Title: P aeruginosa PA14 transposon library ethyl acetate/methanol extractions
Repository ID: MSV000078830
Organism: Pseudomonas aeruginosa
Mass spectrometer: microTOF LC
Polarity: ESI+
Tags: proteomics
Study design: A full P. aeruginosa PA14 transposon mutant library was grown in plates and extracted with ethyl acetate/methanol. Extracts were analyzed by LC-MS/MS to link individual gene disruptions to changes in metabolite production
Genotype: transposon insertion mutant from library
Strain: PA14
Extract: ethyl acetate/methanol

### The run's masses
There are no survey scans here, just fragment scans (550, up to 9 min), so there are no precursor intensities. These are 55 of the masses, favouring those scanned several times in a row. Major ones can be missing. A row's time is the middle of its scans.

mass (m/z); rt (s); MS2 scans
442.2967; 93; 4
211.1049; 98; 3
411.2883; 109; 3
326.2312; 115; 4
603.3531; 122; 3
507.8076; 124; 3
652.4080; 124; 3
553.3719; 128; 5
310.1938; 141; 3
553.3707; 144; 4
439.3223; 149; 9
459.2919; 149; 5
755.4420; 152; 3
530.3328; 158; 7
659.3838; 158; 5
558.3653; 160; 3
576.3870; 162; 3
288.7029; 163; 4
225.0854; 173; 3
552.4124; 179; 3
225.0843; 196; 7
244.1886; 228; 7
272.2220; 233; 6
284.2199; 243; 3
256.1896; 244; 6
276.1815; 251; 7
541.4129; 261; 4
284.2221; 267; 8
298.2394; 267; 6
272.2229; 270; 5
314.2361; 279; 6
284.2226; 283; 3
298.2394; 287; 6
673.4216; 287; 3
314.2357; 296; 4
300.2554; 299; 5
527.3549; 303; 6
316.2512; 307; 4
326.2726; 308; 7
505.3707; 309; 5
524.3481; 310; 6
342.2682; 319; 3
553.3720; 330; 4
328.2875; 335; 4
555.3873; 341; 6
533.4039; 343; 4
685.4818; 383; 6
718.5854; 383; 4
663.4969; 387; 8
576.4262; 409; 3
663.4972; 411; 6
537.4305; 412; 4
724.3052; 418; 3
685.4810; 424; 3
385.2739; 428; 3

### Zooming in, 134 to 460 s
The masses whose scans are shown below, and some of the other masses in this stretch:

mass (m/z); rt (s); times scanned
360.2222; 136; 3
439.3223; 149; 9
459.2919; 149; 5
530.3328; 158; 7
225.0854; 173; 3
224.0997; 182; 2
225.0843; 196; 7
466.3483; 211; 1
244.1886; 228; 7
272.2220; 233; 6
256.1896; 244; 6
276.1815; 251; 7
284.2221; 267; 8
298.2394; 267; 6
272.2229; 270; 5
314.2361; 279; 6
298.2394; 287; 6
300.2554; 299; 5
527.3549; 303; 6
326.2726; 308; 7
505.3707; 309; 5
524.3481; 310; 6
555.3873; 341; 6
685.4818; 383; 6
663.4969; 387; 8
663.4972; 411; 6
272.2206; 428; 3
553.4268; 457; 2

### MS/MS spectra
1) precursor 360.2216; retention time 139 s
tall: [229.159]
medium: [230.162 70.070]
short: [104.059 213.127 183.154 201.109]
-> Ion formula probably C21H30NO4+. This scan alone may not settle the call. Confidence 0.63.
Peak assignments: 213.127: C15H17O+; 229.159: C16H21O+

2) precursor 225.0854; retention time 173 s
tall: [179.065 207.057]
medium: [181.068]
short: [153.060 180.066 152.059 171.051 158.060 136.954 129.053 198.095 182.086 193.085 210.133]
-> Ion formula probably C13H10N3O+. What was isolated is the M+1 isotope of that ion.

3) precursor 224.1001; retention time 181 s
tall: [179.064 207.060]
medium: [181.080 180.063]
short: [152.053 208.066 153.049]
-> Ion formula probably C13H11N4+. What was isolated is the M+1 isotope of that ion.

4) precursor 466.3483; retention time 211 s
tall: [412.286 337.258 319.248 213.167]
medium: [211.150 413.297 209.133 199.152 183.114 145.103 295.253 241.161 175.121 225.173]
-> Ion formula probably C27H48NO5+. Confidence 0.58.
Peak assignments: 145.103: C11H13+; 209.133: C16H17+; 211.150: C16H19+; 241.161: C17H21O+; 319.248: C17H35O5+
Candidates, with the chance of each: CC(CCC(=O)NCCCO)C1CCC2C3C(O)CC4CC(O)CCC4(C)C3CC(O)C12C as [M+H]+, p=0.31; COCCNC(=O)CCC(C)C1CCC2C3C(O)CC4CC(O)CCC4(C)C3CC(O)C12C as [M+H]+, p=0.12; C=CCOC(=O)CCC(C)C1CCC2C3C(O)CC4CC(O)CCC4(C)C3CC(O)C12C as [M+NH4]+, p=0.06; other, p=0.51

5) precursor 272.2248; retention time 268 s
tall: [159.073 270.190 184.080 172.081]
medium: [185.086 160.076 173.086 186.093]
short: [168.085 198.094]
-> Ion formula probably C15H30NO3+. This scan alone may not settle the call.

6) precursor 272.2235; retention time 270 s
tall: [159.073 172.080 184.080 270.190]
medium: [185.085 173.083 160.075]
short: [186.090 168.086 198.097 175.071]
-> Ion formula probably C15H30NO3+. This scan alone may not settle the call.

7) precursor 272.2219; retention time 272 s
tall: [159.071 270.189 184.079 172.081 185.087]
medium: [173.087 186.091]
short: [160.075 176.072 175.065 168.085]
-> Ion formula probably C15H30NO3+. This scan alone may not settle the call. Much of the strong signal is not assigned to this ion.

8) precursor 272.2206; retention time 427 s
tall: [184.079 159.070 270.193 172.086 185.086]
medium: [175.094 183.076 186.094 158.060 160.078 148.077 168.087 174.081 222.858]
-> Ion formula probably C15H30NO3+. This scan alone may not settle the call. Much of the strong signal is not assigned to this ion.

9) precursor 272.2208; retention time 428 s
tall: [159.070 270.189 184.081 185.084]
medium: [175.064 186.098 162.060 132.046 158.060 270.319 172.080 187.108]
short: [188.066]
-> Ion formula probably C15H30NO3+. This scan alone may not settle the call. Much of the strong signal is not assigned to this ion.

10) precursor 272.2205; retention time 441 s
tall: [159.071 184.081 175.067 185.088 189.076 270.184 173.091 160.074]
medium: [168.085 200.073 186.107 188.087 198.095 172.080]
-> Ion formula probably C15H30NO3+. This scan alone may not settle the call. Much of the strong signal is not assigned to this ion.

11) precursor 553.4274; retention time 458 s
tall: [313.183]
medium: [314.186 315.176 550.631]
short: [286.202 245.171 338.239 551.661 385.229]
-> Ion formula probably C34H58NaO4+. This scan alone may not settle the call. Much of the strong signal is not assigned to this ion.

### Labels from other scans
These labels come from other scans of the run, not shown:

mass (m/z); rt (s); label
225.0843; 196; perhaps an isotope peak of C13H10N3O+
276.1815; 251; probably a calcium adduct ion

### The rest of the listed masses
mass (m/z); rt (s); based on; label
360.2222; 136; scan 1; tentatively C21H30NO4+
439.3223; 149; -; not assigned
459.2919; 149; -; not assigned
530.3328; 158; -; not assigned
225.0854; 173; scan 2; perhaps an isotope peak of C13H10N3O+
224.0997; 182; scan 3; perhaps an isotope peak of C13H11N4+
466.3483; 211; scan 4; tentatively C27H48NO5+
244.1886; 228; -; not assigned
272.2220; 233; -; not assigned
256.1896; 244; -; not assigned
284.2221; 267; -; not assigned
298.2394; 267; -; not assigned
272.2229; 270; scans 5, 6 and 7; tentatively C15H30NO3+
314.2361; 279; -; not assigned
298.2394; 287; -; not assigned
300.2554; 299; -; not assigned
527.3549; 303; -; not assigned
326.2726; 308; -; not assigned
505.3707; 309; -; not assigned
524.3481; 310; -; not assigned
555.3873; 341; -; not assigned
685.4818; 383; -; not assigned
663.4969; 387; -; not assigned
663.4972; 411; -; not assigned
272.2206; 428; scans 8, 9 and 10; tentatively C15H30NO3+ (the spectrum may be mixed)
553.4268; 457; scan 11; tentatively C34H58NaO4+ (the spectrum may be mixed)